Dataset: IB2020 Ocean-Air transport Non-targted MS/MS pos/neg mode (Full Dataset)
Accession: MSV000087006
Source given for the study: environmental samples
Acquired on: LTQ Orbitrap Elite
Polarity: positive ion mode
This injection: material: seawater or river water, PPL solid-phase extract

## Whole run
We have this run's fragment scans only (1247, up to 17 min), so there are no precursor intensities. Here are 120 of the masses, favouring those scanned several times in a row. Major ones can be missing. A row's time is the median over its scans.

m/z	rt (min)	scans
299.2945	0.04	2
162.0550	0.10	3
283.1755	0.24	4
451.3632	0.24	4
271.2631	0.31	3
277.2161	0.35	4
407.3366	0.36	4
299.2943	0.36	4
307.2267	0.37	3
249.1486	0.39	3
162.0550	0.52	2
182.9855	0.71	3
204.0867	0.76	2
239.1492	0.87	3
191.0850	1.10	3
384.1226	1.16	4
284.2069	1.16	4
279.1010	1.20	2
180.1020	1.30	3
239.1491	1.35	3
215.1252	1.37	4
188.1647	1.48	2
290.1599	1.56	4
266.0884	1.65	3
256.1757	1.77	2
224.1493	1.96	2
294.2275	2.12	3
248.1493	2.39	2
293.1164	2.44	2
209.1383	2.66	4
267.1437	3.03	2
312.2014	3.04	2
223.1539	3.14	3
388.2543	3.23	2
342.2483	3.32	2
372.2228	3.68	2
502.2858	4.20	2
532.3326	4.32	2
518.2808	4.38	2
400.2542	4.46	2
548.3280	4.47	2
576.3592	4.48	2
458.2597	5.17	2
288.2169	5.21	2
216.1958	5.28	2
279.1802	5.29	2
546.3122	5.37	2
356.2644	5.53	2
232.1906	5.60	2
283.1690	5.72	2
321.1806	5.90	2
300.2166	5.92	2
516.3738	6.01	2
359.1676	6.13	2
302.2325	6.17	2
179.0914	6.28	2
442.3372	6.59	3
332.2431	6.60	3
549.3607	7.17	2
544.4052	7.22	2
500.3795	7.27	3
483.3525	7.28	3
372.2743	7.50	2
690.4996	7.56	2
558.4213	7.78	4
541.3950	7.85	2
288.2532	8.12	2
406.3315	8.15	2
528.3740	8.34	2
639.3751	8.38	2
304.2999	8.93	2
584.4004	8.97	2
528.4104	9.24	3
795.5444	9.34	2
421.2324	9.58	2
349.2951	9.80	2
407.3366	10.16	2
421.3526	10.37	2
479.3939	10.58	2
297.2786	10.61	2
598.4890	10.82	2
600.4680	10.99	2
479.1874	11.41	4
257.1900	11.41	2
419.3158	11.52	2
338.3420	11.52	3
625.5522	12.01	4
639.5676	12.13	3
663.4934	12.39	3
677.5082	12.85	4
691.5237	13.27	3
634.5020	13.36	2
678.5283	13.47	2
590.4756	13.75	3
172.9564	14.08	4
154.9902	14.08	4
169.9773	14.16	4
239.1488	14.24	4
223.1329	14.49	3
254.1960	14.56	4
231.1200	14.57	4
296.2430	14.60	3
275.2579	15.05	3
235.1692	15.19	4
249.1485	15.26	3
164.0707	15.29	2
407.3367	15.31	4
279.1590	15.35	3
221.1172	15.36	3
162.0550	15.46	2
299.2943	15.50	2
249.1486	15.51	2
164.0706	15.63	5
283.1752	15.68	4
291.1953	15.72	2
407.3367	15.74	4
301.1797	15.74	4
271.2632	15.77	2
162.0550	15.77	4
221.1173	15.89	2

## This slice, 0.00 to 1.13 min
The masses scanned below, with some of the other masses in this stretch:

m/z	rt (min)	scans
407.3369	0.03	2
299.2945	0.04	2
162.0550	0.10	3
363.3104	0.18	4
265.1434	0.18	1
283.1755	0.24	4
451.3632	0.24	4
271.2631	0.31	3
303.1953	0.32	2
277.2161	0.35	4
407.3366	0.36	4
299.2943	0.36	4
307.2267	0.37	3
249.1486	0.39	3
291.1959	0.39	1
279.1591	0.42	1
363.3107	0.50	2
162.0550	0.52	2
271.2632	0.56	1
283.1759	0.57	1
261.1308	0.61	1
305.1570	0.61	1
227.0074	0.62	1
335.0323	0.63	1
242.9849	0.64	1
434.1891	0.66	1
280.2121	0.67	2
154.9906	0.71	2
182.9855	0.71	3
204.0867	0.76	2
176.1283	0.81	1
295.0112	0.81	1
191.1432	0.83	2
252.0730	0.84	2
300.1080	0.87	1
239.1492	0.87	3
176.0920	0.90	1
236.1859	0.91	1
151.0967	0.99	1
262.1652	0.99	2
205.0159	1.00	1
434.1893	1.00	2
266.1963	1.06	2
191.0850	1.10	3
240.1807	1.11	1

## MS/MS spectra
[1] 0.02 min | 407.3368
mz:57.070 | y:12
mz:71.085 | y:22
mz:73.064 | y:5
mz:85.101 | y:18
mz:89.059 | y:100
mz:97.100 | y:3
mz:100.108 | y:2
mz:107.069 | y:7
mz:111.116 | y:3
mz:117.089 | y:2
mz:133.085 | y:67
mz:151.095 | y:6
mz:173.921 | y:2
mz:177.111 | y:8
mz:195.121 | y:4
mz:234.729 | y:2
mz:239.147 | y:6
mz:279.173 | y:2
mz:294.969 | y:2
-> Putatively Laureth-5 (C22H46O6, [M+H]+): CCCCCCCCCCCCOCCOCCOCCOCCOCCO Chain isomers are possible. (Organic oxygen compounds > Organooxygen compounds).
Fragment ions: 57.070 = C4H9+; 71.085 = C5H11+; 73.064 = C4H9O+; 85.101 = C6H13+; 97.100 = C7H13+; 111.116 = C8H15+; 151.095 = C6H15O4+; 195.121 = C8H19O5+

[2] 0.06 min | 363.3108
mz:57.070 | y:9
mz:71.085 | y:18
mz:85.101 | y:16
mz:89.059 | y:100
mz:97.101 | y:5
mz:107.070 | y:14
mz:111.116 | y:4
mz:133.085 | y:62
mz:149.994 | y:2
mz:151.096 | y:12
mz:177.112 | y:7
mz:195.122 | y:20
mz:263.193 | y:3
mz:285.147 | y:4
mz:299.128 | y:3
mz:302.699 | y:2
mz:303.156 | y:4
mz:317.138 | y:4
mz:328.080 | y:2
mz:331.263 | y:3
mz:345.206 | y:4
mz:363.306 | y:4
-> [M+H]+ of C20H42O5: 3,6,9,12-Tetraoxatetracosan-1-ol, CCCCCCCCCCCCOCCOCCOCCOCCO, or an isomer much like it. Confidence 0.91. Likely class: Organooxygen compounds.
Fragment ions: 57.070 = C4H9+; 71.085 = C5H11+; 85.101 = C6H13+; 97.101 = C7H13+; 107.070 = C4H11O3+; 151.096 = C6H15O4+; 195.122 = C8H19O5+ loss of C12H24; 363.306 = C20H43O5+ (precursor)
Possible structures for C20H42O5 [M+H]+ (probability): 3,6,9,12-Tetraoxatetracosan-1-ol, CCCCCCCCCCCCOCCOCCOCCOCCO 43%; not listed 57%

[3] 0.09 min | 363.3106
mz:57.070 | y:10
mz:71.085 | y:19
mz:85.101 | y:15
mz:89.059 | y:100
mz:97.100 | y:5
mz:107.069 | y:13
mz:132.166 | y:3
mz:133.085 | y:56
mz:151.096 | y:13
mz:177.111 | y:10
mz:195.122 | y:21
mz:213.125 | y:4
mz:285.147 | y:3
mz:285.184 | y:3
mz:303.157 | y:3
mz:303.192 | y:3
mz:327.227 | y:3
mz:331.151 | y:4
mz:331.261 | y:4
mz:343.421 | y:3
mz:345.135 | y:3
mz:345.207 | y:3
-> [M+H]+ of C20H42O5: 3,6,9,12-Tetraoxatetracosan-1-ol, CCCCCCCCCCCCOCCOCCOCCOCCO, or an isomer much like it. Confidence 0.91. Likely class: Organooxygen compounds.
Fragment ions: 57.070 = C4H9+; 71.085 = C5H11+; 85.101 = C6H13+; 97.100 = C7H13+; 107.069 = C4H11O3+; 151.096 = C6H15O4+; 195.122 = C8H19O5+ loss of C12H24
Possible structures for C20H42O5 [M+H]+ (probability): 3,6,9,12-Tetraoxatetracosan-1-ol, CCCCCCCCCCCCOCCOCCOCCOCCO 43%; not listed 57%

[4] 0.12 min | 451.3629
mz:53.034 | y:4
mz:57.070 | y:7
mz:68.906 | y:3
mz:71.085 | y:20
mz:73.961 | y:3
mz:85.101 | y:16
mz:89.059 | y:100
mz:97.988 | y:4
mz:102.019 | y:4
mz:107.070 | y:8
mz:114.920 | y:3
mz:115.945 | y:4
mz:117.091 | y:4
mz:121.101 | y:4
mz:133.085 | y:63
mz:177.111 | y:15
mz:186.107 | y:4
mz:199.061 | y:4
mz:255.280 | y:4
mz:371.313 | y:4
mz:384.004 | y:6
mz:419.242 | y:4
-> C24H51O7+; most likely C24H50O7 as [M+H]+. No structure assigned. Confidence 0.93. Likely class: Organooxygen compounds.
Fragment ions: 57.070 = C4H9+; 71.085 = C5H11+; 85.101 = C6H13+; 107.070 = C4H11O3+; 117.091 = C6H13O2+

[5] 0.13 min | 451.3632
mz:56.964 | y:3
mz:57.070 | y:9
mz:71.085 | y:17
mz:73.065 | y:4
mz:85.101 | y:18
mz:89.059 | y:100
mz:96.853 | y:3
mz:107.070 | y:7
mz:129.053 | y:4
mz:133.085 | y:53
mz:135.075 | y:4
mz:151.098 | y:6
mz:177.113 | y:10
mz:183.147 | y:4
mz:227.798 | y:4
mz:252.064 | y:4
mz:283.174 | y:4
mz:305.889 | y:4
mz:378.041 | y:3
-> C24H51O7+; most likely C24H50O7 as [M+H]+. No structure assigned. Confidence 0.96. Likely class: Organooxygen compounds.
Fragment ions: 57.070 = C4H9+; 71.085 = C5H11+; 73.065 = C4H9O+; 85.101 = C6H13+; 107.070 = C4H11O3+

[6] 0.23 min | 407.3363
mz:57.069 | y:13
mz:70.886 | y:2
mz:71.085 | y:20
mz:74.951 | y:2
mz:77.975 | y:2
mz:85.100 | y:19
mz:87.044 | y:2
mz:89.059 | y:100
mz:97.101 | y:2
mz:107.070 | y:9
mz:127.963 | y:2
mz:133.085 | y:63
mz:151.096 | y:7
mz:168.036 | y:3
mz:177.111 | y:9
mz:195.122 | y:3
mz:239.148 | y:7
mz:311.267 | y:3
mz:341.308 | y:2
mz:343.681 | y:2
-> Level 3: C22H46O6 | [M+H]+ | Laureth-5 or isomer | O(CCCCCCCCCCCC)CCOCCOCCOCCOCCO Branching and double-bond position are not determined by this spectrum. Class: Organic oxygen compounds / Organooxygen compounds.
Fragment ions: 57.069 = C4H9+; 71.085 = C5H11+; 85.100 = C6H13+; 87.044 = C4H7O2+; 97.101 = C7H13+; 151.096 = C6H15O4+; 195.122 = C8H19O5+; 239.148 = C10H23O6+ loss of C12H24

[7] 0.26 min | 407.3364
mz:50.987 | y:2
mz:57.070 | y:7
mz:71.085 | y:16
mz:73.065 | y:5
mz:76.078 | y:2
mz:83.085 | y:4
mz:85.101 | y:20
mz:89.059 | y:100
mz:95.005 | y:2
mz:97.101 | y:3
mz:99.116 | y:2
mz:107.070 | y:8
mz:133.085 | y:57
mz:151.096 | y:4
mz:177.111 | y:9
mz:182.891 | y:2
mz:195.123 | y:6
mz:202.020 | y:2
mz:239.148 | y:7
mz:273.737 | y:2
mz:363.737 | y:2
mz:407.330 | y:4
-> Neutral formula C22H46O6 ([M+H]+); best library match Laureth-5, SMILES CCCCCCCCCCCCOCCOCCOCCOCCOCCO. The spectrum does not place double bonds or branches. Compound class: Organooxygen compounds.
Fragment ions: 57.070 = C4H9+; 71.085 = C5H11+; 73.065 = C4H9O+; 83.085 = C6H11+; 85.101 = C6H13+; 97.101 = C7H13+; 99.116 = C7H15+; 151.096 = C6H15O4+; 239.148 = C10H23O6+ loss of C12H24; 407.330 = C22H47O6+ (precursor)

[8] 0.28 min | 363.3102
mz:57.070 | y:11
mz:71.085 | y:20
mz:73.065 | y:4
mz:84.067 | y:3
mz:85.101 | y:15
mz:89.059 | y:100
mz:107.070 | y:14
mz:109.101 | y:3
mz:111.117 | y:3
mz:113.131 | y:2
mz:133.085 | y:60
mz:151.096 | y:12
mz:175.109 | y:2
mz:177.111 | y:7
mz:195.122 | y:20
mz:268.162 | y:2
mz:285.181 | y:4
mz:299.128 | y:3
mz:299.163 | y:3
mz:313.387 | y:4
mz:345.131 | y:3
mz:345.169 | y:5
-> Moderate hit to 3,6,9,12-Tetraoxatetracosan-1-ol, CCCCCCCCCCCCOCCOCCOCCOCCO; C20H42O5 as [M+H]+. The formula is firmer than the structure. Chain isomers are possible.
Fragment ions: 57.070 = C4H9+; 71.085 = C5H11+; 73.065 = C4H9O+; 85.101 = C6H13+; 107.070 = C4H11O3+; 111.117 = C8H15+; 113.131 = C8H17+; 151.096 = C6H15O4+; 195.122 = C8H19O5+ loss of C12H24

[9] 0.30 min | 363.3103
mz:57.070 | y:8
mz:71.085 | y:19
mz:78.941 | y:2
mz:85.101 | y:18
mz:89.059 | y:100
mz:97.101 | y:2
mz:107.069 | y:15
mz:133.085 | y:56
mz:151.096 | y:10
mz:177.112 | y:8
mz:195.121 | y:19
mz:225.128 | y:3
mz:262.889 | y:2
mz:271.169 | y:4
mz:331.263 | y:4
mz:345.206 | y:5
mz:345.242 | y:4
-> [M+H]+ of C20H42O5: 3,6,9,12-Tetraoxatetracosan-1-ol, CCCCCCCCCCCCOCCOCCOCCOCCO, or an isomer much like it. Confidence 0.92. Likely class: Organooxygen compounds.
Fragment ions: 57.070 = C4H9+; 71.085 = C5H11+; 85.101 = C6H13+; 107.069 = C4H11O3+; 151.096 = C6H15O4+; 195.121 = C8H19O5+ loss of C12H24
Possible structures for C20H42O5 [M+H]+ (probability): 3,6,9,12-Tetraoxatetracosan-1-ol, CCCCCCCCCCCCOCCOCCOCCOCCO 44%; not listed 56%

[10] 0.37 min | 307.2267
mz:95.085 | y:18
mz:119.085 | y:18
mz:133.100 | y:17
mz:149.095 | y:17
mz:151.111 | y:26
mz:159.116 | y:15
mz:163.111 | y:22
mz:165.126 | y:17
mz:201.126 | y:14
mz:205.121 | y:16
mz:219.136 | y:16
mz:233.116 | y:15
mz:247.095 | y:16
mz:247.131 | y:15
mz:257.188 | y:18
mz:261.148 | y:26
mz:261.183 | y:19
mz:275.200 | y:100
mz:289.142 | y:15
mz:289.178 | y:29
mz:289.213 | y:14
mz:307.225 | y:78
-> Ion formula C19H31O3+; adduct and structure open. Confidence 1.00.
Fragment ions: 95.085 = C7H11+; 119.085 = C9H11+ loss of C10H20O3; 133.100 = C10H13+ loss of C9H18O3; 149.095 = C10H13O+ loss of C9H18O2; 151.111 = C10H15O+ loss of C9H16O2; 159.116 = C12H15+ loss of C7H16O3; 163.111 = C11H15O+ loss of C8H16O2; 165.126 = C11H17O+ loss of C8H14O2; 205.121 = C13H17O2+ loss of C6H14O; 219.136 = C14H19O2+ loss of C5H12O; 257.188 = C18H25O+; 261.183 = C17H25O2+ loss of C2H6O; 275.200 = C18H27O2+ loss of CH4O; 307.225 = C19H31O3+ (precursor)
Possible structures for C19H30O3 [M+H]+ (probability): CCC=CCC1=C(CCCCCCCC(=O)OC)CCC1=O (in silico) 11%; CCCC=CC1=C(CCCCCCCC(=O)OC)C(=O)CC1 6%; CCC=CC=COC=CC=CCCCCCCCC(=O)OC 3%; not listed 80%

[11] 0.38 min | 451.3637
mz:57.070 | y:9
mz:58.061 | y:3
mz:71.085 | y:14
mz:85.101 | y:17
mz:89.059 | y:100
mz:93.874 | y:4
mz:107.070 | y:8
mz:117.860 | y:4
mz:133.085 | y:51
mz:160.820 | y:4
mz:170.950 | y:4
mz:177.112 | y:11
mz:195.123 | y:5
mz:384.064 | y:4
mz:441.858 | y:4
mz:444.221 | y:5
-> C24H51O7+; most likely C24H50O7 as [M+H]+. No structure assigned. Confidence 0.94. Likely class: Organooxygen compounds.
Fragment ions: 57.070 = C4H9+; 71.085 = C5H11+; 85.101 = C6H13+; 107.070 = C4H11O3+; 195.123 = C8H19O5+

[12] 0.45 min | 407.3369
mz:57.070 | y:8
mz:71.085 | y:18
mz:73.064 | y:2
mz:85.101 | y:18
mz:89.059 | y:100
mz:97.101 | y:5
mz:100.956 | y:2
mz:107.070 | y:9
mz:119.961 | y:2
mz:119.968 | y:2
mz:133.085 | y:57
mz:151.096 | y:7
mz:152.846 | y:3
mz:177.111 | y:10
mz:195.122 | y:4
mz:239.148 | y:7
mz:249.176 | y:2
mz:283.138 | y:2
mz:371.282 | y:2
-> C22H46O6, [M+H]+: Laureth-5 or an isomer (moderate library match). CCCCCCCCCCCCOCCOCCOCCOCCOCCO Chain isomers are possible. Belongs to Organic oxygen compounds / Organooxygen compounds.
Fragment ions: 57.070 = C4H9+; 71.085 = C5H11+; 73.064 = C4H9O+; 85.101 = C6H13+; 97.101 = C7H13+; 151.096 = C6H15O4+; 195.122 = C8H19O5+; 239.148 = C10H23O6+ loss of C12H24

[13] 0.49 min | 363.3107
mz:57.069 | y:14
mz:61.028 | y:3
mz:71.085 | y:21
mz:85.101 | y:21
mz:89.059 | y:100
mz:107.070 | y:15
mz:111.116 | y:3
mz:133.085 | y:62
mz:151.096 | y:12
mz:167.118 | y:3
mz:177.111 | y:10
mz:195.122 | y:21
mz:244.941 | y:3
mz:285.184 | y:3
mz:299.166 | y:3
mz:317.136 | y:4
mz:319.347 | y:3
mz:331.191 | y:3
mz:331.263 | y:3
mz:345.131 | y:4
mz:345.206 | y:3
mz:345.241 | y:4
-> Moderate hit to 3,6,9,12-Tetraoxatetracosan-1-ol, CCCCCCCCCCCCOCCOCCOCCOCCO; C20H42O5 as [M+H]+. The formula is firmer than the structure. Chain, branch and double-bond positions are not determined.
Fragment ions: 57.069 = C4H9+; 71.085 = C5H11+; 85.101 = C6H13+; 107.070 = C4H11O3+; 111.116 = C8H15+; 151.096 = C6H15O4+; 195.122 = C8H19O5+ loss of C12H24

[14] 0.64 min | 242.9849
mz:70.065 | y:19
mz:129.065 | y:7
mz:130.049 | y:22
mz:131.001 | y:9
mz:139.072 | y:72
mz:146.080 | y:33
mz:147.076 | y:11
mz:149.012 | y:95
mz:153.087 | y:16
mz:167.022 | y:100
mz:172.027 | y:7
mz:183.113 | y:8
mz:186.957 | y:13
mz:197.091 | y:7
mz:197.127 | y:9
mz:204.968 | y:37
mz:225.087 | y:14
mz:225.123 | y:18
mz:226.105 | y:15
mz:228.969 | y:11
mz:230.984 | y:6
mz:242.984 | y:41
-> Unknown.

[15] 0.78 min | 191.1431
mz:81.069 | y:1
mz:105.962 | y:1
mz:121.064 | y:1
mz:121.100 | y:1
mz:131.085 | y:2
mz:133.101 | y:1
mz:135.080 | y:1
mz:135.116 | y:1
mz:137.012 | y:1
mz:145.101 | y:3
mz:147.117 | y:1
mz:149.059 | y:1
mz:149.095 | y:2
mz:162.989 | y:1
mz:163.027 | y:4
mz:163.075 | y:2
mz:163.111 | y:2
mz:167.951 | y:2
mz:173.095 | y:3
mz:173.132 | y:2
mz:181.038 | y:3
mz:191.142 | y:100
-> C13H19O+; most likely C13H18O as [M+H]+. No structure assigned. Confidence 0.89.
Fragment ions: 81.069 = C6H9+ loss of C7H10O; 121.064 = C8H9O+ loss of C5H10; 121.100 = C9H13+ loss of C4H6O; 131.085 = C10H11+ loss of C3H8O; 133.101 = C10H13+ loss of C3H6O; 135.080 = C9H11O+ loss of C4H8; 135.116 = C10H15+ loss of C3H4O; 145.101 = C11H13+ loss of C2H6O; 147.117 = C11H15+ loss of C2H4O; 149.095 = C10H13O+ loss of C3H6; 163.111 = C11H15O+ loss of C2H4; 173.132 = C13H17+ loss of H2O; 191.142 = C13H19O+ (precursor)
Possible structures for C13H18O [M+H]+ (probability): 4-[(E)-but-2-enylidene]-3,5,5-trimethylcyclohex-2-en-1-one, CC=CC=C1C(C)=CC(=O)CC1(C)C 33%; 2,7-dimethyltricyclo[5.2.2.01,5]undec-5-en-8-one, CC1CCC2=CC3(C)CCC21CC3=O 9%; Megastigmatrienone, C=CC=CC1C(C)=CC(=O)CC1(C)C 6%; not listed 52%

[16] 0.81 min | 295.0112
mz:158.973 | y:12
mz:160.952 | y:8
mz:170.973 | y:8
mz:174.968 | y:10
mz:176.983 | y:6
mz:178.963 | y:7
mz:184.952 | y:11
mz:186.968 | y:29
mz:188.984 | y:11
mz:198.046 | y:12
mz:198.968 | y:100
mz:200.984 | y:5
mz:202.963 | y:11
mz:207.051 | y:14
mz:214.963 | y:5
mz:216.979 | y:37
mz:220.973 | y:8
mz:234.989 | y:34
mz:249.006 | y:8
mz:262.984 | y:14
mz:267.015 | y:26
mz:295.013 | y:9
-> Reads as inorganic or metal-containing ion. Confidence 0.80.

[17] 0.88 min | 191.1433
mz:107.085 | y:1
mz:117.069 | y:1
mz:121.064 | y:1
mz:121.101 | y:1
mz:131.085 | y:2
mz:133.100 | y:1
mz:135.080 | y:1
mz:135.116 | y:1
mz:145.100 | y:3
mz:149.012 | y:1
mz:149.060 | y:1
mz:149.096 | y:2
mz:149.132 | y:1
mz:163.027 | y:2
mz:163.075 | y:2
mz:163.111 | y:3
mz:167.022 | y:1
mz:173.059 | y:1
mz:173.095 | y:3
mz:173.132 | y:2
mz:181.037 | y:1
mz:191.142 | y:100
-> Ion formula C13H19O+; adduct and structure open. Confidence 0.99.
Fragment ions: 107.085 = C8H11+ loss of C5H8O; 117.069 = C9H9+ loss of C4H10O; 121.064 = C8H9O+ loss of C5H10; 121.101 = C9H13+ loss of C4H6O; 131.085 = C10H11+ loss of C3H8O; 133.100 = C10H13+ loss of C3H6O; 135.080 = C9H11O+ loss of C4H8; 135.116 = C10H15+ loss of C3H4O; 145.100 = C11H13+ loss of C2H6O; 149.096 = C10H13O+ loss of C3H6; 149.132 = C11H17+ loss of C2H2O; 163.111 = C11H15O+ loss of C2H4; 173.132 = C13H17+ loss of H2O; 191.142 = C13H19O+ (precursor)

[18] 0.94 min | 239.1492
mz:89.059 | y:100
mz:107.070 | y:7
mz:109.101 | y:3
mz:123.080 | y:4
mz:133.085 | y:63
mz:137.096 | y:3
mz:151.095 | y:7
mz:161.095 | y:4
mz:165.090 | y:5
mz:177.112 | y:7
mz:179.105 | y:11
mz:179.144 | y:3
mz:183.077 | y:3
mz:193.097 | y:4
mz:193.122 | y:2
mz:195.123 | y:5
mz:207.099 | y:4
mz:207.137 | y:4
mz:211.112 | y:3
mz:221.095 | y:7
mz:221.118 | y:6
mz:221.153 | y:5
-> Tentatively pentaethylene glycol, OCCOCCOCCOCCOCCO (C10H22O6, [M+H]+). Confidence 0.59. Likely class: Organooxygen compounds.
Fragment ions: 89.059 = C4H9O2+ loss of C6H14O4; 107.070 = C4H11O3+ loss of C6H12O3; 123.080 = C8H11O+; 133.085 = C6H13O3+ loss of C4H10O3; 151.095 = C6H15O4+ loss of C4H8O2; 177.112 = C8H17O4+ loss of C2H6O2
Possible structures for C10H22O6 [M+H]+ (probability): pentaethylene glycol, OCCOCCOCCOCCOCCO 59%; not listed 41%

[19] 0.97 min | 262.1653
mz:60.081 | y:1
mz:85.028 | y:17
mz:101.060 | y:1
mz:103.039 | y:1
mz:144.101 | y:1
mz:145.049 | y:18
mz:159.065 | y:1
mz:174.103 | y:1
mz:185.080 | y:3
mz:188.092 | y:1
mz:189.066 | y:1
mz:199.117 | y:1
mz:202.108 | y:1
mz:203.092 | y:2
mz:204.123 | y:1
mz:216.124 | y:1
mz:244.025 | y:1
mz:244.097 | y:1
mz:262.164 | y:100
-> Fragments are those of a acylcarnitine. Mass fits CAR 5:0;O, C12H23NO5, as [M+H]+.
Fragment ions: 60.081 = C3H10N+; 85.028 = C4H5O2+ loss of C8H19NO3; 103.039 = C4H7O3+ loss of C8H17NO2; 144.101 = C7H14NO2+ loss of C5H10O3; 145.049 = C6H9O4+ loss of C6H15NO; 185.080 = C9H13O4+; 204.123 = C9H18NO4+ loss of C3H6O; 262.164 = C12H24NO5+ (precursor)

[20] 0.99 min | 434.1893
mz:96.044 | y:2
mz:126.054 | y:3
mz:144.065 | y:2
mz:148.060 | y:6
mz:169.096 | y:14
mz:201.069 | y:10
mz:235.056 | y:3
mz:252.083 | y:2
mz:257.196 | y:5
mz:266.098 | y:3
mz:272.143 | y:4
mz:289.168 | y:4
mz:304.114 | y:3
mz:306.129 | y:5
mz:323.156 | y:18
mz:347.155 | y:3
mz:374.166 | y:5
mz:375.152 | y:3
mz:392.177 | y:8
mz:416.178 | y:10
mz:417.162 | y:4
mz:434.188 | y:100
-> C17H32N5O4S2+; most likely C17H31N5O4S2 as [M+H]+. No structure assigned. A better scan would help confirm this. Confidence 0.81.
Fragment ions: 96.044 = C5H6NO+; 126.054 = C6H8NO2+; 144.065 = C6H10NO3+; 148.060 = C5H10NO4+; 169.096 = C8H13N2O2+; 257.196 = C12H25N4O2+ loss of C5H7NO2S2; 266.098 = C9H20N3O2S2+ loss of C8H12N2O2; 289.168 = C12H25N4O2S+ loss of C5H7NO2S; 304.114 = C12H22N3O2S2+ loss of C5H10N2O2; 306.129 = C12H24N3O2S2+ loss of C5H8N2O2; 323.156 = C12H27N4O2S2+ loss of C5H5NO2; 347.155 = C14H27N4O2S2+ loss of C3H5NO2; 374.166 = C15H28N5O2S2+ loss of C2H4O2; 392.177 = C15H30N5O3S2+ loss of C2H2O; 416.178 = C17H30N5O3S2+ loss of H2O; 417.162 = C17H29N4O4S2+ loss of NH3; 434.188 = C17H32N5O4S2+ (precursor)

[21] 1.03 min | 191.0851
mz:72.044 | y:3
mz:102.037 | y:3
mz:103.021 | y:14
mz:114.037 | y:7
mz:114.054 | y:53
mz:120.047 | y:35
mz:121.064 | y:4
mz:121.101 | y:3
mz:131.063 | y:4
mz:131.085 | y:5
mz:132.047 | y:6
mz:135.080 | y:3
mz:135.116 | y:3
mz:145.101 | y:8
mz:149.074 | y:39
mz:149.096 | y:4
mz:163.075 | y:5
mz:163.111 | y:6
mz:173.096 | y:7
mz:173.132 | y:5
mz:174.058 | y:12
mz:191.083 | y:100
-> C7H15N2O2S+; most likely C7H14N2O2S as [M+H]+. No structure assigned. Confidence 0.87. Likely class: Carboxylic acids and derivatives.
Fragment ions: 72.044 = C3H6NO+ loss of C4H9NOS; 102.037 = C4H8NS+ loss of C3H7NO2; 103.021 = C4H7OS+ loss of C3H8N2O; 114.037 = C5H8NS+ loss of C2H7NO2; 114.054 = C5H8NO2+ loss of C2H7NS; 120.047 = C4H10NOS+ loss of C3H5NO; 131.063 = C5H11N2S+ loss of C2H4O2; 132.047 = C5H10NOS+ loss of C2H5NO; 149.074 = C5H13N2OS+ loss of C2H2O; 174.058 = C7H12NO2S+ loss of NH3; 191.083 = C7H15N2O2S+ (precursor)
Possible structures for C7H14N2O2S [M+H]+ (probability): S-[2-(3-aminopropanoylamino)ethyl] ethanethioate, CC(=O)SCCNC(=O)CCN 38%; CC(=O)NCCC(=O)SCCN (in silico) 4%; not listed 58%

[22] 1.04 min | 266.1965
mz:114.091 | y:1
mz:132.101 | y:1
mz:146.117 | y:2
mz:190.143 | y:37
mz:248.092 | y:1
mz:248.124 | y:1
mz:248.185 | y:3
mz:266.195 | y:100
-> C12H28NO5+; most likely C12H27NO5 as [M+H]+. No structure assigned. Confidence 0.84.
Fragment ions: 146.117 = C7H16NO2+ loss of C5H12O3; 190.143 = C9H20NO3+ loss of C3H8O2; 248.185 = C12H26NO4+ loss of H2O; 266.195 = C12H28NO5+ (precursor)
Possible structures for C12H27NO5 [M+H]+ (probability): CC(O)COCCN(CCO)CCOCC(C)O (in silico) 15%; OCCCOCCN(CCO)CCOCCCO (in silico) 5%; not listed 80%

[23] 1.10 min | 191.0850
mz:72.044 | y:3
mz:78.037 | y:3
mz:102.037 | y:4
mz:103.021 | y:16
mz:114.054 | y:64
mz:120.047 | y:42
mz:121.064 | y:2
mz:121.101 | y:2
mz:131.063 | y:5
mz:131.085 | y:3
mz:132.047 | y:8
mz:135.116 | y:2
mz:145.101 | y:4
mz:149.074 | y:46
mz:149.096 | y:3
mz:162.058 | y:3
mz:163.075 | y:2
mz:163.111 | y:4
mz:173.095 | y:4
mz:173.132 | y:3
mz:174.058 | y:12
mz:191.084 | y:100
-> C7H15N2O2S+; most likely C7H14N2O2S as [M+H]+. No structure assigned. Confidence 0.88. Likely class: Carboxylic acids and derivatives.
Fragment ions: 72.044 = C3H6NO+ loss of C4H9NOS; 78.037 = C2H8NS+ loss of C5H7NO2; 102.037 = C4H8NS+ loss of C3H7NO2; 103.021 = C4H7OS+ loss of C3H8N2O; 114.054 = C5H8NO2+ loss of C2H7NS; 120.047 = C4H10NOS+ loss of C3H5NO; 131.063 = C5H11N2S+ loss of C2H4O2; 132.047 = C5H10NOS+ loss of C2H5NO; 149.074 = C5H13N2OS+ loss of C2H2O; 162.058 = C6H12NO2S+ loss of CH3N; 174.058 = C7H12NO2S+ loss of NH3; 191.084 = C7H15N2O2S+ (precursor)
Possible structures for C7H14N2O2S [M+H]+ (probability): S-[2-(3-aminopropanoylamino)ethyl] ethanethioate, CC(=O)SCCNC(=O)CCN 38%; CC(=O)NCCC(=O)SCCN (in silico) 4%; not listed 58%

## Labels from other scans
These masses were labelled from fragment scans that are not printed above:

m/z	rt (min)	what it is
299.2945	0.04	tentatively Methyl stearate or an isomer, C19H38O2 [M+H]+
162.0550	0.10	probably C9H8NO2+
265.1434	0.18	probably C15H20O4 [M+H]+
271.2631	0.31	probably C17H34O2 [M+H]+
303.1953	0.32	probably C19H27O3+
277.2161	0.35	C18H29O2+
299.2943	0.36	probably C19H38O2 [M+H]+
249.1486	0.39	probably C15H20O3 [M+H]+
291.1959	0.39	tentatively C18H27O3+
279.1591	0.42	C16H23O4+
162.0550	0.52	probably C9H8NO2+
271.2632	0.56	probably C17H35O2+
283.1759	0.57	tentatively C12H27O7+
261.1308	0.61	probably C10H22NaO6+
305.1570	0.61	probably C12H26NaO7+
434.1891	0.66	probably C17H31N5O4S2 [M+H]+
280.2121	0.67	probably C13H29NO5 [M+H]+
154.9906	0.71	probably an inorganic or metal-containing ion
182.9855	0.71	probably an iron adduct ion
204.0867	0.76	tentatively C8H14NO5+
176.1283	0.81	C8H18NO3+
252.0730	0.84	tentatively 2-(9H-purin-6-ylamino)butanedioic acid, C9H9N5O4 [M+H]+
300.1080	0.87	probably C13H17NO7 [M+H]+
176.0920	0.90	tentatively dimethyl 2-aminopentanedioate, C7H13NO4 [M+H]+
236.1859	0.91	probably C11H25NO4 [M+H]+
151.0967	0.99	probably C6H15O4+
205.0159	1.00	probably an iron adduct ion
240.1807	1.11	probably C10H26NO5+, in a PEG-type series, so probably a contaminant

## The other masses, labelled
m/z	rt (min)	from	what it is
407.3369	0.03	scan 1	putatively Laureth-5 or an isomer, C22H46O6 [M+H]+, usually a lab contaminant
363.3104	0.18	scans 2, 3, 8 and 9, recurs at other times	3,6,9,12-Tetraoxatetracosan-1-ol or an isomer, C20H42O5 [M+H]+, usually a lab contaminant (perhaps background, or a peak's tail)
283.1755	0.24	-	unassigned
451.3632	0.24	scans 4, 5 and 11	probably C24H50O7 [M+H]+
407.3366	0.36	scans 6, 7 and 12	putatively Laureth-5 or an isomer, C22H46O6 [M+H]+, usually a lab contaminant
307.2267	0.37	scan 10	C19H31O3+
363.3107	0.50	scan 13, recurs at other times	tentatively 3,6,9,12-Tetraoxatetracosan-1-ol or an isomer, C20H42O5 [M+H]+, usually a lab contaminant (perhaps background, or a peak's tail)
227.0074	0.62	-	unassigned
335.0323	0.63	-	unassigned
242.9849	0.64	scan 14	unassigned
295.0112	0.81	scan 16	probably an inorganic or metal-containing ion
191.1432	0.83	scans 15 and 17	probably C13H18O [M+H]+
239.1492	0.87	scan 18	tentatively pentaethylene glycol, C10H22O6 [M+H]+, usually a lab contaminant
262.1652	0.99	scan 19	CAR 5:0;O, C12H23NO5 [M+H]+
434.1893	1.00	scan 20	probably C17H31N5O4S2 [M+H]+
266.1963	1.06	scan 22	probably C12H27NO5 [M+H]+
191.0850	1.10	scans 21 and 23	probably C7H14N2O2S [M+H]+